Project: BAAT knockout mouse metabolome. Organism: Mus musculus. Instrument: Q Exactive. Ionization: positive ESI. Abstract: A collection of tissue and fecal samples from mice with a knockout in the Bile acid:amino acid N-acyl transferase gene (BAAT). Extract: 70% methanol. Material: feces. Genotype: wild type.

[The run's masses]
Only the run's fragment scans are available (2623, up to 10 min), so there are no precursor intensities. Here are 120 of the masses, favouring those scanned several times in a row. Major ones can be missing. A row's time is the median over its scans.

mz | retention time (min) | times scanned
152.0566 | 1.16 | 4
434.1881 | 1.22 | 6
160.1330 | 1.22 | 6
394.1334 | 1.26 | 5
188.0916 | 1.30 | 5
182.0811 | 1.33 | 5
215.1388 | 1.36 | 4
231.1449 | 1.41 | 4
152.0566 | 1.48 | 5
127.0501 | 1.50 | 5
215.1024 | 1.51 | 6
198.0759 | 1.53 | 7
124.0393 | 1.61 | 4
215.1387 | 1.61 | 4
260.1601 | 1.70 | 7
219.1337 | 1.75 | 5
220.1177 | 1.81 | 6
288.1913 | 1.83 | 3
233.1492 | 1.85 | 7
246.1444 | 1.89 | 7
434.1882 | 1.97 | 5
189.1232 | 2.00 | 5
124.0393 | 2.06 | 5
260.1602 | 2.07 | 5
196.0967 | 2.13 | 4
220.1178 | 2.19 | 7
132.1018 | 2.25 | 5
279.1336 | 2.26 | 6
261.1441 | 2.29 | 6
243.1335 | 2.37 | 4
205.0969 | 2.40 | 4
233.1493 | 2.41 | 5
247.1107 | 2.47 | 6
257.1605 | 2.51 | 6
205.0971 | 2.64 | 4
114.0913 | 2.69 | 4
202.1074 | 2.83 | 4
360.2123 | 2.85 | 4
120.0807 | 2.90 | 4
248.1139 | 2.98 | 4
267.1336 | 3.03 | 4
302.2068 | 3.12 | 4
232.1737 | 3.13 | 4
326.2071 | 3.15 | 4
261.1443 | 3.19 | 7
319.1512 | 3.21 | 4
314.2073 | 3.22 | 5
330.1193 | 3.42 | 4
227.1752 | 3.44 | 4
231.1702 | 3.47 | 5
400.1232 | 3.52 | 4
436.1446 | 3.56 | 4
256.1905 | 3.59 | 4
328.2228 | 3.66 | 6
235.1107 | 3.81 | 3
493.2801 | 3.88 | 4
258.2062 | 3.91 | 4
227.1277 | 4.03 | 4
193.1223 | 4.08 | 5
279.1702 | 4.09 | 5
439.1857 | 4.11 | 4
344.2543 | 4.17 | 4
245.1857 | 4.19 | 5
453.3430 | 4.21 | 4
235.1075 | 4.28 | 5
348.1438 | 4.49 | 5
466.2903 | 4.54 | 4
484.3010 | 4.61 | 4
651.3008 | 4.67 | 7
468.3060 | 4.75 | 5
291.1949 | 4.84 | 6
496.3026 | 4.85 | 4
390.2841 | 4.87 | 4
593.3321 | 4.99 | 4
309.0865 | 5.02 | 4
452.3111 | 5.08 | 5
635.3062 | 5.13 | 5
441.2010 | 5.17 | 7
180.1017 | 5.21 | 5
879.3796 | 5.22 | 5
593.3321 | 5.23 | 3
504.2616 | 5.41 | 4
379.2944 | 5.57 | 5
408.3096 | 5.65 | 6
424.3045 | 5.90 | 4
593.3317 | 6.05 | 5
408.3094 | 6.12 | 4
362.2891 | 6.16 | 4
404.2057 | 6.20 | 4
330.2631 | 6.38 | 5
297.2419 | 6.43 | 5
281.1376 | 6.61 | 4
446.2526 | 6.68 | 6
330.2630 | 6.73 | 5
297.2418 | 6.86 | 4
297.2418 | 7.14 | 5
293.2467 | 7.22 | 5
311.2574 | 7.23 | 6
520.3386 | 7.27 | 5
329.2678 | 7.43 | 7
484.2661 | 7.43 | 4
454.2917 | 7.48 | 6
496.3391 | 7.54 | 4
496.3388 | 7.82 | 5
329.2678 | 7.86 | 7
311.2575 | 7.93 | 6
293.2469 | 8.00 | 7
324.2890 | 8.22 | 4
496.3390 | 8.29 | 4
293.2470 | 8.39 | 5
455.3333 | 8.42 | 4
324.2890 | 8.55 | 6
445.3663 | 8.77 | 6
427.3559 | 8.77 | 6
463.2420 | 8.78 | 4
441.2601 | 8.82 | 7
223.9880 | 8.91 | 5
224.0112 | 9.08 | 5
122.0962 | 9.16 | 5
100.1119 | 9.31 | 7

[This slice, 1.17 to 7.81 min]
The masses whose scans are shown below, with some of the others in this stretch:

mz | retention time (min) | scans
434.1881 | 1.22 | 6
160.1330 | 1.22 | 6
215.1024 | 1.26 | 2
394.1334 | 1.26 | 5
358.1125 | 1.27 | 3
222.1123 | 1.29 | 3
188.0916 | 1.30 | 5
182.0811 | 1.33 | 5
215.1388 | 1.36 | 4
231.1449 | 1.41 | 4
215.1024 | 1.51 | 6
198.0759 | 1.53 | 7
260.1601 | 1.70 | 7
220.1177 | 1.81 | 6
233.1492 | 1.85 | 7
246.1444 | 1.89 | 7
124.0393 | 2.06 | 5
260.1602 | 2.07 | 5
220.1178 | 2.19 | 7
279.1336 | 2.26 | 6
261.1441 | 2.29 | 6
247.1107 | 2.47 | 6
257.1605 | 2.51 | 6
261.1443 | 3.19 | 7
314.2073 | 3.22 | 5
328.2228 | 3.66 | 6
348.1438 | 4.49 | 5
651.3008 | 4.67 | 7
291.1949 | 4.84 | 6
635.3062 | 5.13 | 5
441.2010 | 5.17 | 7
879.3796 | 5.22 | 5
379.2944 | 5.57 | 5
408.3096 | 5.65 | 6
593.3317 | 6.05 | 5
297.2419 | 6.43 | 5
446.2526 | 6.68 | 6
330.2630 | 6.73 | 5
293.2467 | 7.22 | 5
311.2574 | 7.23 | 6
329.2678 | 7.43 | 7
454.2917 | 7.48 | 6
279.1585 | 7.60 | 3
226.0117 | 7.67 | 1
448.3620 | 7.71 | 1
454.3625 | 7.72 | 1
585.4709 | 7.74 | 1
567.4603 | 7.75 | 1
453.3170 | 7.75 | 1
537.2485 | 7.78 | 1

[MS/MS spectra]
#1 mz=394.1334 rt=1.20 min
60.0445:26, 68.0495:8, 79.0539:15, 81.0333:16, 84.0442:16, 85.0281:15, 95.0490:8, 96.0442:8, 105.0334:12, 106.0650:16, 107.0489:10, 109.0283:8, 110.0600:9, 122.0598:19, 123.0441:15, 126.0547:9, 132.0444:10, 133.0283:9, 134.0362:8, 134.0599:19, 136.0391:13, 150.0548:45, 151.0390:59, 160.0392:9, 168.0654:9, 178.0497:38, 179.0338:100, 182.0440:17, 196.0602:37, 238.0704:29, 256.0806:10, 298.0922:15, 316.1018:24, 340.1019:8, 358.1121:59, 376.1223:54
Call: Ion formula C15H24NO11+; adduct and structure open.
Peaks:
  376.1223: C15H22NO10+ loss of H2O
  358.1121: C15H20NO9+ loss of 2 H2O
  340.1019: C15H18NO8+ loss of 3 H2O
  316.1018: C13H18NO8+ loss of C2H6O3
  298.0922: C13H16NO7+
  256.0806: C11H14NO6+
  196.0602: C9H10NO4+
  182.0440: C8H8NO4+
  179.0338: C9H7O4+
  178.0497: C9H8NO3+
  168.0654: C8H10NO3+
  160.0392: C9H6NO2+
  151.0390: C8H7O3+
  150.0548: C8H8NO2+
  136.0391: C7H6NO2+
  134.0599: C8H8NO+
  133.0283: C8H5O2+
  132.0444: C8H6NO+
  126.0547: C6H8NO2+
  123.0441: C7H7O2+
  122.0598: C7H8NO+
  110.0600: C6H8NO+
  109.0283: C6H5O2+
  107.0489: C7H7O+
  106.0650: C7H8N+
  105.0334: C7H5O+
  96.0442: C5H6NO+
  95.0490: C6H7O+
  85.0281: C4H5O2+
  84.0442: C4H6NO+
  81.0333: C5H5O+
  79.0539: C6H7+
  68.0495: C4H6N+
  60.0445: C2H6NO+

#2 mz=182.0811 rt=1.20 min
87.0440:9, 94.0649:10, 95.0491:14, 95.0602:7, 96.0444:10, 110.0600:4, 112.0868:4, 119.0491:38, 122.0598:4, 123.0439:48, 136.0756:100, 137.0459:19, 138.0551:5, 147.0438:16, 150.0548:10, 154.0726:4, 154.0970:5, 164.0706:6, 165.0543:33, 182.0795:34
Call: [M+H]+ of C9H11NO3. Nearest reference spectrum Tyrosine, NC(Cc1ccc(O)cc1)C(=O)O; the fit is partial, so an isomer is as likely. Compound class: Organic acids and derivatives / Carboxylic acids and derivatives.
Peaks:
  182.0795: precursor
  165.0543: C9H9O3+ loss of NH3
  147.0438: C9H7O2+ loss of H2O + NH3
  136.0756: C8H10NO+ loss of CH2O2
  123.0439: C7H7O2+ loss of C2H5NO
  119.0491: C8H7O+ loss of CH5NO2
  95.0491: C6H7O+ loss of C3H5NO2

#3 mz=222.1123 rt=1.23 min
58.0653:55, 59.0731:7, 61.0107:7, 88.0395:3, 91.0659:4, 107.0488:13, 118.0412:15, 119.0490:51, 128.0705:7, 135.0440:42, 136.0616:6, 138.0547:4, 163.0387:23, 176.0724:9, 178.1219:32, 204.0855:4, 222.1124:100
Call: Ion formula C12H16NO3+; adduct and structure open.
Peaks:
  222.1124: precursor
  178.1219: C11H16NO+ loss of CO2
  163.0387: C9H7O3+ loss of C3H9N
  138.0547: C7H8NO2+ loss of C5H8O
  135.0440: C8H7O2+ loss of C4H9NO
  128.0705: C6H10NO2+ loss of C6H6O
  119.0490: C8H7O+
  118.0412: C8H6O+•
  107.0488: C7H7O+
  88.0395: C3H6NO2+
  58.0653: C3H8N+

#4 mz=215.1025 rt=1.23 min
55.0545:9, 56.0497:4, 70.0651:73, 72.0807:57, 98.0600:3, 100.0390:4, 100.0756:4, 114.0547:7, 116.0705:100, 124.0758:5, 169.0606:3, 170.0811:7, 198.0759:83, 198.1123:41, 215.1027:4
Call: C9H15N2O4+; most likely C9H14N2O4 as [M+H]+. No structure assigned. Class: Carboxylic acids and derivatives.
Peaks:
  215.1027: precursor
  198.0759: C9H12NO4+ loss of NH3
  170.0811: C8H12NO3+ loss of CH3NO
  124.0758: C7H10NO+ loss of C2H5NO3
  116.0705: C5H10NO2+ loss of C4H5NO2
  114.0547: C5H8NO2+
  100.0756: C5H10NO+
  100.0390: C4H6NO2+
  72.0807: C4H10N+
  70.0651: C4H8N+
  56.0497: C3H6N+
  55.0545: C4H7+
Chance of each structure for C9H14N2O4 [M+H]+:
  NC(=O)CCC(=O)N1CCCC1C(=O)O (in silico) (0.18)
  none of these (0.82)

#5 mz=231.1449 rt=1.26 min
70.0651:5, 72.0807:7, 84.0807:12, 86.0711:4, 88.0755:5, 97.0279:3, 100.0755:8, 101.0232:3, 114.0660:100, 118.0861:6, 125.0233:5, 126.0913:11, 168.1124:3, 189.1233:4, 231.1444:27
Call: C9H19N4O3+; most likely C9H18N4O3 as [M+H]+. No structure assigned. Class: Carboxylic acids and derivatives.
Peaks:
  231.1444: precursor
  189.1233: C8H17N2O3+ loss of CH2N2
  126.0913: C7H12NO+
  125.0233: C6H5O3+
  118.0861: C5H12NO2+
  114.0660: C4H8N3O+
  100.0755: C5H10NO+
  88.0755: C4H10NO+
  84.0807: C5H10N+
  72.0807: C4H10N+
  70.0651: C4H8N+

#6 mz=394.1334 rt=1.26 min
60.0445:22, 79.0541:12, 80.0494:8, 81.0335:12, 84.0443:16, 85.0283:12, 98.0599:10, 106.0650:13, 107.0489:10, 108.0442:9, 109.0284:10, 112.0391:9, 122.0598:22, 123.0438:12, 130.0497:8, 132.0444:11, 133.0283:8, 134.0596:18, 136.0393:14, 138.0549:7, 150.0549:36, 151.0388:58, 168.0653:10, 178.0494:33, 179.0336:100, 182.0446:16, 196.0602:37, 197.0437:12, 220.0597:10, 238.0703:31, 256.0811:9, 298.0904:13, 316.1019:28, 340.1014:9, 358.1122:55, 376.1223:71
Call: Ion formula C15H24NO11+; adduct and structure open.
Peaks:
  376.1223: C15H22NO10+ loss of H2O
  358.1122: C15H20NO9+ loss of 2 H2O
  340.1014: C15H18NO8+ loss of 3 H2O
  316.1019: C13H18NO8+ loss of C2H6O3
  256.0811: C11H14NO6+
  197.0437: C9H9O5+
  196.0602: C9H10NO4+
  182.0446: C8H8NO4+
  179.0336: C9H7O4+
  178.0494: C9H8NO3+
  168.0653: C8H10NO3+
  151.0388: C8H7O3+
  150.0549: C8H8NO2+
  138.0549: C7H8NO2+
  136.0393: C7H6NO2+
  134.0596: C8H8NO+
  133.0283: C8H5O2+
  132.0444: C8H6NO+
  130.0497: C5H8NO3+
  123.0438: C7H7O2+
  122.0598: C7H8NO+
  112.0391: C5H6NO2+
  109.0284: C6H5O2+
  108.0442: C6H6NO+
  107.0489: C7H7O+
  106.0650: C7H8N+
  98.0599: C5H8NO+
  85.0283: C4H5O2+
  84.0443: C4H6NO+
  81.0335: C5H5O+
  80.0494: C5H6N+
  79.0541: C6H7+
  60.0445: C2H6NO+

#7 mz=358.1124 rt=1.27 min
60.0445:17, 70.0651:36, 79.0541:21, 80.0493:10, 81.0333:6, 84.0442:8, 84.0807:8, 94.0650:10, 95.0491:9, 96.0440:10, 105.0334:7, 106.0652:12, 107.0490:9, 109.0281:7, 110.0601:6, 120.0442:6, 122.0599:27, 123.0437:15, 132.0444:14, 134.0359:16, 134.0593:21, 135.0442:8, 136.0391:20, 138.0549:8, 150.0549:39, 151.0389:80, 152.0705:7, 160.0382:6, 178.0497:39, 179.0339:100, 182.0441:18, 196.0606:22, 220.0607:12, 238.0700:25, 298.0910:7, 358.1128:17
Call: Ion formula C15H20NO9+; adduct and structure open. Class: Carboxylic acids and derivatives.
Peaks:
  358.1128: precursor
  298.0910: C13H16NO7+ loss of C2H4O2
  238.0700: C11H12NO5+
  220.0607: C11H10NO4+
  196.0606: C9H10NO4+
  182.0441: C8H8NO4+
  179.0339: C9H7O4+
  178.0497: C9H8NO3+
  160.0382: C9H6NO2+
  152.0705: C8H10NO2+
  151.0389: C8H7O3+
  150.0549: C8H8NO2+
  138.0549: C7H8NO2+
  136.0391: C7H6NO2+
  135.0442: C8H7O2+
  134.0593: C8H8NO+
  134.0359: C8H6O2+•
  132.0444: C8H6NO+
  123.0437: C7H7O2+
  122.0599: C7H8NO+
  120.0442: C7H6NO+
  110.0601: C6H8NO+
  109.0281: C6H5O2+
  107.0490: C7H7O+
  106.0652: C7H8N+
  105.0334: C7H5O+
  96.0440: C5H6NO+
  95.0491: C6H7O+
  94.0650: C6H8N+
  84.0807: C5H10N+
  84.0442: C4H6NO+
  81.0333: C5H5O+
  80.0493: C5H6N+
  79.0541: C6H7+
  70.0651: C4H8N+
  60.0445: C2H6NO+

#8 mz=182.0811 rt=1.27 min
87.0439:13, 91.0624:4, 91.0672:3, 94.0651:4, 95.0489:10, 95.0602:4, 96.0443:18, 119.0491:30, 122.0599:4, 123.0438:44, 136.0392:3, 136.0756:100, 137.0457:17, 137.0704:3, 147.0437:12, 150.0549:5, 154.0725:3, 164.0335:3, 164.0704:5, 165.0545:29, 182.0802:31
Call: Ion formula C9H12NO3+; adduct and structure open. Class: Carboxylic acids and derivatives.
Peaks:
  182.0802: precursor
  165.0545: C9H9O3+ loss of NH3
  164.0704: C9H10NO2+ loss of H2O
  150.0549: C8H8NO2+ loss of CH4O
  147.0437: C9H7O2+ loss of H2O + NH3
  136.0756: C8H10NO+ loss of CH2O2
  123.0438: C7H7O2+ loss of C2H5NO
  119.0491: C8H7O+ loss of CH5NO2
  96.0443: C5H6NO+ loss of C4H6O2
  95.0489: C6H7O+ loss of C3H5NO2
  94.0651: C6H8N+ loss of C3H4O3
  87.0439: C4H7O2+ loss of C5H5NO

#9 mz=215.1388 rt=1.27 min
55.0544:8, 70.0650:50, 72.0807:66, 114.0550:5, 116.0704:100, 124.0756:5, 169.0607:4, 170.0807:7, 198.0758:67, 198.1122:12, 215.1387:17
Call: C10H19N2O3+; most likely C10H18N2O3 as [M+H]+. No structure assigned. Class: Carboxylic acids and derivatives.
Peaks:
  215.1387: precursor
  198.1122: C10H16NO3+ loss of NH3
  170.0807: C8H12NO3+ loss of C2H7N
  124.0756: C7H10NO+ loss of C3H9NO2
  116.0704: C5H10NO2+ loss of C5H9NO
  114.0550: C5H8NO2+
  72.0807: C4H10N+
  70.0650: C4H8N+
  55.0544: C4H7+
Chance of each structure for C10H18N2O3 [M+H]+:
  Valylproline, CC(C)C(N)C(=O)N1CCCC1C(=O)O (0.26)
  none of these (0.74)

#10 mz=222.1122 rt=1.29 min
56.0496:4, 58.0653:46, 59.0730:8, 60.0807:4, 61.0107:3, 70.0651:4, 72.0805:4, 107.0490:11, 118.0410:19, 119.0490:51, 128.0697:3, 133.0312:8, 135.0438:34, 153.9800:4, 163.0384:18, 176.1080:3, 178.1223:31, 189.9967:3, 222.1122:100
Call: Ion formula C12H16NO3+; adduct and structure open.
Peaks:
  222.1122: precursor
  178.1223: C11H16NO+ loss of CO2
  163.0384: C9H7O3+ loss of C3H9N
  135.0438: C8H7O2+ loss of C4H9NO
  128.0697: C6H10NO2+ loss of C6H6O
  119.0490: C8H7O+
  118.0410: C8H6O+•
  107.0490: C7H7O+
  72.0805: C4H10N+
  70.0651: C4H8N+
  60.0807: C3H10N+
  58.0653: C3H8N+
  56.0496: C3H6N+

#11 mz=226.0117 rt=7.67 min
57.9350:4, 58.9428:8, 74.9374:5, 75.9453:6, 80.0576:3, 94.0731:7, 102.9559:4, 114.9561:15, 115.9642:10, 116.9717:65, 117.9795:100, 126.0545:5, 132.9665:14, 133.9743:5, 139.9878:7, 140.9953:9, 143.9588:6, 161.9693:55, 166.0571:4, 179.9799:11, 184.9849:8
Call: Reads as inorganic or metal-containing ion.

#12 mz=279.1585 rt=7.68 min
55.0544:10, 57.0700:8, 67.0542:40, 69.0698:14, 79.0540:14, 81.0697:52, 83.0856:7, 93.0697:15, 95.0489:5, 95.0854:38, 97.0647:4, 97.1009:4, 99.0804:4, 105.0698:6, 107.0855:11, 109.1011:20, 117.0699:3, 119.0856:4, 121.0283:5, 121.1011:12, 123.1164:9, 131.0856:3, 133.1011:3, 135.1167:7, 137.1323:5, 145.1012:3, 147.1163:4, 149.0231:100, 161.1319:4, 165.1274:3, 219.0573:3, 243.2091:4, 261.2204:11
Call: Tentatively Dibutyl phthalate, CCCCOC(=O)c1ccccc1C(=O)OCCCC or a related isomer (C16H22O4, [M+H]+). Class: Benzene and substituted derivatives.
Peaks:
  149.0231: C8H5O3+
  147.1163: C11H15+
  137.1323: C10H17+
  135.1167: C10H15+
  123.1164: C9H15+
  121.1011: C9H13+
  121.0283: C7H5O2+
  119.0856: C9H11+
  109.1011: C8H13+
  107.0855: C8H11+
  105.0698: C8H9+
  99.0804: C6H11O+
  95.0854: C7H11+
  95.0489: C6H7O+
  93.0697: C7H9+
  83.0856: C6H11+
  81.0697: C6H9+
  79.0540: C6H7+
  69.0698: C5H9+
  67.0542: C5H7+
  57.0700: C4H9+
  55.0544: C4H7+

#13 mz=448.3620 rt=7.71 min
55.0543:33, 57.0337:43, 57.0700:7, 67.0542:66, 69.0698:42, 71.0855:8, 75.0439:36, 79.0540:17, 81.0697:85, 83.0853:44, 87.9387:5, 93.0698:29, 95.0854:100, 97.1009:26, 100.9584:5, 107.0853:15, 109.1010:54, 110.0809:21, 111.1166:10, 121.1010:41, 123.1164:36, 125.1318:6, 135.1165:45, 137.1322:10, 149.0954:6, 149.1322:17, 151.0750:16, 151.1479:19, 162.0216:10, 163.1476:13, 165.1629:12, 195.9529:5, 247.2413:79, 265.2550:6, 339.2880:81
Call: Tentatively Diglyceryl monooleate, CCCCCCCCC=CCCCCCCCC(=O)OCC(O)COCC(O)CO or a related isomer (C24H46O6, [M+NH4]+). Class: Glycerolipids.
Peaks:
  339.2880: C21H39O3+
  165.1629: C12H21+
  163.1476: C12H19+
  151.1479: C11H19+
  151.0750: C9H11O2+
  149.1322: C11H17+
  149.0954: C10H13O+
  137.1322: C10H17+
  135.1165: C10H15+
  125.1318: C9H17+
  123.1164: C9H15+
  121.1010: C9H13+
  111.1166: C8H15+
  109.1010: C8H13+
  107.0853: C8H11+
  97.1009: C7H13+
  95.0854: C7H11+
  93.0698: C7H9+
  83.0853: C6H11+
  81.0697: C6H9+
  79.0540: C6H7+
  75.0439: C3H7O2+
  71.0855: C5H11+
  69.0698: C5H9+
  67.0542: C5H7+
  57.0700: C4H9+
  57.0337: C3H5O+
  55.0543: C4H7+
Chance of each structure for C24H46O6 [M+NH4]+:
  Diglyceryl monooleate, CCCCCCCCC=CCCCCCCCC(=O)OCC(O)COCC(O)CO (0.28)
  [2-(2,3-dihydroxypropoxy)-3-hydroxypropyl] octadec-9-enoate, CCCCCCCCC=CCCCCCCCC(=O)OCC(CO)OCC(O)CO (0.09)
  CCCCCCCCC=CCCCCCCCC(=O)OC(CO)COCC(O)CO (0.06)
  none of these (0.57)

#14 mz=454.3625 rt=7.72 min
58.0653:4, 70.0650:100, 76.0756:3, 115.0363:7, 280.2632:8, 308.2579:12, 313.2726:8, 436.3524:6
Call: C25H48N3O4+; most likely C25H44N2O4 as [M+NH4]+. No structure assigned. A better scan would help confirm this.
Peaks:
  436.3524: C25H46N3O3+ loss of H2O
  313.2726: C19H37O3+
  308.2579: C19H34NO2+
  280.2632: C18H34NO+
  70.0650: C4H8N+

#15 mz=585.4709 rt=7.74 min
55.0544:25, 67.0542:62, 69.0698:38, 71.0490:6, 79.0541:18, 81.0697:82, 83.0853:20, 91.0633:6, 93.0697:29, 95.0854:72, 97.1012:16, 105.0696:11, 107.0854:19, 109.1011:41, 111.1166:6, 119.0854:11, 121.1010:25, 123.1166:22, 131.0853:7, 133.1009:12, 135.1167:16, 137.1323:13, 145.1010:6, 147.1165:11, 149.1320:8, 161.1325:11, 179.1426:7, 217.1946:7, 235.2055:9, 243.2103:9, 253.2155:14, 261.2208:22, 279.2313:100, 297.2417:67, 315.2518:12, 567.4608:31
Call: Best ion formula, uncertain: C34H65O7+.
Peaks:
  567.4608: C34H63O6+ loss of H2O
  315.2518: C18H35O4+
  297.2417: C18H33O3+
  279.2313: C18H31O2+
  261.2208: C18H29O+
  253.2155: C16H29O2+
  243.2103: C18H27+
  235.2055: C16H27O+
  217.1946: C16H25+
  179.1426: C12H19O+
  161.1325: C12H17+
  149.1320: C11H17+
  147.1165: C11H15+
  145.1010: C11H13+
  137.1323: C10H17+
  135.1167: C10H15+
  133.1009: C10H13+
  131.0853: C10H11+
  123.1166: C9H15+
  121.1010: C9H13+
  119.0854: C9H11+
  111.1166: C8H15+
  109.1011: C8H13+
  107.0854: C8H11+
  105.0696: C8H9+
  97.1012: C7H13+
  95.0854: C7H11+
  93.0697: C7H9+
  83.0853: C6H11+
  81.0697: C6H9+
  79.0541: C6H7+
  71.0490: C4H7O+
  69.0698: C5H9+
  67.0542: C5H7+
  55.0544: C4H7+

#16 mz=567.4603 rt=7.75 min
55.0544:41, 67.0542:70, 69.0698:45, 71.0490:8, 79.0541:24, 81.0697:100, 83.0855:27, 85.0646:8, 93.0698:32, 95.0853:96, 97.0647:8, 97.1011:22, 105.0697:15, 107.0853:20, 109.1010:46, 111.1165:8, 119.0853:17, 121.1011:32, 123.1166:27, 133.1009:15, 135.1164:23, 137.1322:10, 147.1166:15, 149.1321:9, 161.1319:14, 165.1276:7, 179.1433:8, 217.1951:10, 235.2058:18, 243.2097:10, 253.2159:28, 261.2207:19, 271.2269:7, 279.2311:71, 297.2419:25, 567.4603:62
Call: Best ion formula, uncertain: C34H63O6+.
Peaks:
  567.4603: precursor
  297.2419: C18H33O3+
  279.2311: C18H31O2+
  271.2269: C16H31O3+
  261.2207: C18H29O+
  253.2159: C16H29O2+
  243.2097: C18H27+
  235.2058: C16H27O+
  217.1951: C16H25+
  179.1433: C12H19O+
  165.1276: C11H17O+
  161.1319: C12H17+
  149.1321: C11H17+
  147.1166: C11H15+
  137.1322: C10H17+
  135.1164: C10H15+
  133.1009: C10H13+
  123.1166: C9H15+
  121.1011: C9H13+
  119.0853: C9H11+
  111.1165: C8H15+
  109.1010: C8H13+
  107.0853: C8H11+
  105.0697: C8H9+
  97.1011: C7H13+
  97.0647: C6H9O+
  95.0853: C7H11+
  93.0698: C7H9+
  85.0646: C5H9O+
  83.0855: C6H11+
  81.0697: C6H9+
  79.0541: C6H7+
  71.0490: C4H7O+
  69.0698: C5H9+
  67.0542: C5H7+
  55.0544: C4H7+

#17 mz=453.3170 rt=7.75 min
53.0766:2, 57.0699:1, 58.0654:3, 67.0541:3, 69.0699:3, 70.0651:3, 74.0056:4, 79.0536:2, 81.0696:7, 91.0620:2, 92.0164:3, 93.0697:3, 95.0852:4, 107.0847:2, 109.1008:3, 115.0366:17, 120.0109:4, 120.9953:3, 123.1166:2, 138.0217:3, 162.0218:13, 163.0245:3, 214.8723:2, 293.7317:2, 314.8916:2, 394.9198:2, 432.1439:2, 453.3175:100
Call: Appears at about the same time as scan 13, and together they fit one molecule, C24H46O6, as [M+NH4]+ there and [M+Na]+ here. Without that clue: Small ions: 123.1166 C9H15+, 109.1008 C8H13+, 107.0847 C8H11+, 95.0852 C7H11+, 93.0697 C7H9+, 81.0696 C6H9+, 79.0536 C6H7+, 70.0651 C4H8N+, 69.0699 C5H9+, 67.0541 C5H7+, 58.0654 C3H8N+, 57.0699 C4H9+. Formula: undetermined. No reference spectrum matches.

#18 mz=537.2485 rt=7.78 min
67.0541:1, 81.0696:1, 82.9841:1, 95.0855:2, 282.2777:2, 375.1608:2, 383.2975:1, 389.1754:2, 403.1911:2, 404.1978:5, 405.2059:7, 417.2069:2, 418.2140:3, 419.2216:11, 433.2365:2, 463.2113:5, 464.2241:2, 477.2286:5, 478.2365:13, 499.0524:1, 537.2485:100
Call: C32H33N4O4+; most likely C32H32N4O4 as [M+H]+. No structure assigned. Class: Tetrapyrroles and derivatives.
Peaks:
  537.2485: precursor
  477.2286: C30H29N4O2+ loss of C2H4O2
  463.2113: C29H27N4O2+ loss of C3H6O2
  375.1608: C25H19N4+
  95.0855: C7H11+
  81.0696: C6H9+
  67.0541: C5H7+
Chance of each structure for C32H32N4O4 [M+H]+:
  C=Cc1c(C)c2cc3cc(C)c(cc4nc(cc5nc(cc1[nH]2)C(C)=C5CCC(=O)O)C(CCC(=O)O)=C4C)[nH]3 (0.26)
  CCC1=C(C)C2=CC3=NC(=CC4=NC(=CC5=NC(=CC1=N2)C(C)=C5)C(C)=C4CCC(=O)O)C(CCC(=O)O)=C3C (0.12)
  C=Cc1c(C)c2cc3nc(cc4[nH]c(cc5nc(cc1[nH]2)C(C)=C5CC)c(C)c4C(=O)O)C(CCC(=O)O)=C3C (0.03)
  none of these (0.59)

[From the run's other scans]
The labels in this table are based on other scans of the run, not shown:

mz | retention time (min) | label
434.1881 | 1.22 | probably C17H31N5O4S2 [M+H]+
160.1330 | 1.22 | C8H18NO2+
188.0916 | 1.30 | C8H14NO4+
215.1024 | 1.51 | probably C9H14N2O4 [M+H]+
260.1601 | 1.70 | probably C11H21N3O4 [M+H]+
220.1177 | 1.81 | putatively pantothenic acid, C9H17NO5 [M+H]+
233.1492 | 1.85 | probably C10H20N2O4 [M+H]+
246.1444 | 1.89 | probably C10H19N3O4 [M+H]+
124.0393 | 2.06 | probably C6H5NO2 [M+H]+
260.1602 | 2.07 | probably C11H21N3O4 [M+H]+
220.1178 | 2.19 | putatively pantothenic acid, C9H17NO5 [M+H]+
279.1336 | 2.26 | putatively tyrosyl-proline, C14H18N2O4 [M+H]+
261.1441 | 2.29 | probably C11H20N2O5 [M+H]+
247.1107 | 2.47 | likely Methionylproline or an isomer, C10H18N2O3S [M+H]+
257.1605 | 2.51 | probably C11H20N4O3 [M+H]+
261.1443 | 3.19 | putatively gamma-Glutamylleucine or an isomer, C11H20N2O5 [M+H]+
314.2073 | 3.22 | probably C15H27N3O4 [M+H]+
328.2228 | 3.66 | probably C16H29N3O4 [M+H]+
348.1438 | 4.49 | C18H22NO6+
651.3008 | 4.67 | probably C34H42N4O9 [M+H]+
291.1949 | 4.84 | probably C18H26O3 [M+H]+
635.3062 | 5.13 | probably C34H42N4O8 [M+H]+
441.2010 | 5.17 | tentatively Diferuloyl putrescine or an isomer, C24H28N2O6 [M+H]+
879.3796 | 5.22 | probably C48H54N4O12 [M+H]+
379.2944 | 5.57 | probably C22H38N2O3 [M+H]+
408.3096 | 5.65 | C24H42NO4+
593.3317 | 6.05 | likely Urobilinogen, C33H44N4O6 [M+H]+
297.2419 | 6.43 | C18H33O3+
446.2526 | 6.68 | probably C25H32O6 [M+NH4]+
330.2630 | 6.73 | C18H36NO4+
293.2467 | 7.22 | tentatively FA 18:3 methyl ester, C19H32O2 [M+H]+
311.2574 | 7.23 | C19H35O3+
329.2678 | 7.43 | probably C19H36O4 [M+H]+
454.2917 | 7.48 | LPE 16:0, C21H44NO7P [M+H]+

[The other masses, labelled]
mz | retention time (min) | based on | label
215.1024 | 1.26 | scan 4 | probably C9H14N2O4 [M+H]+
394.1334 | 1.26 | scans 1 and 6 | C15H24NO11+
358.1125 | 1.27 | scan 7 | C15H20NO9+
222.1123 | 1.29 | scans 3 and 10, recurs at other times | C12H16NO3+ (perhaps background, or a peak's tail)
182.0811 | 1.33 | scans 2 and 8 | tentatively Tyrosine or an isomer, C9H11NO3 [M+H]+
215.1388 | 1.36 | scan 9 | probably C10H18N2O3 [M+H]+
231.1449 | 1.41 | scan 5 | probably C9H18N4O3 [M+H]+
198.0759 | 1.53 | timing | probably [M+H-NH3]+ of the molecule that gives 215.1024 (C9H14N2O4)
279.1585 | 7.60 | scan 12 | tentatively Dibutyl phthalate or an isomer, C16H22O4 [M+H]+, usually a lab contaminant
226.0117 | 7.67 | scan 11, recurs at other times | probably an inorganic or metal-containing ion (perhaps background, or a peak's tail)
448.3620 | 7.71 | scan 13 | tentatively Diglyceryl monooleate or an isomer, C24H46O6 [M+NH4]+
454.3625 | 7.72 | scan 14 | probably C25H44N2O4 [M+NH4]+
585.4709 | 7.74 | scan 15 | tentatively C34H65O7+
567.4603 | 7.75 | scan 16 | tentatively C34H63O6+
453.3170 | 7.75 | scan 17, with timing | probably [M+Na]+ of the molecule that gives 448.3620 (tentatively Diglyceryl monooleate or an isomer)
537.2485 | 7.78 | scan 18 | probably C32H32N4O4 [M+H]+

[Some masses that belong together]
- At 1.51 min, 2 masses probably come from one molecule, C9H14N2O4: 215.1024 [M+H]+ and 198.0759 [M+H-NH3]+.
- At 7.71 min, 2 masses probably come from one molecule, tentatively Diglyceryl monooleate or an isomer (C24H46O6): 448.3620 [M+NH4]+ and 453.3170 [M+Na]+.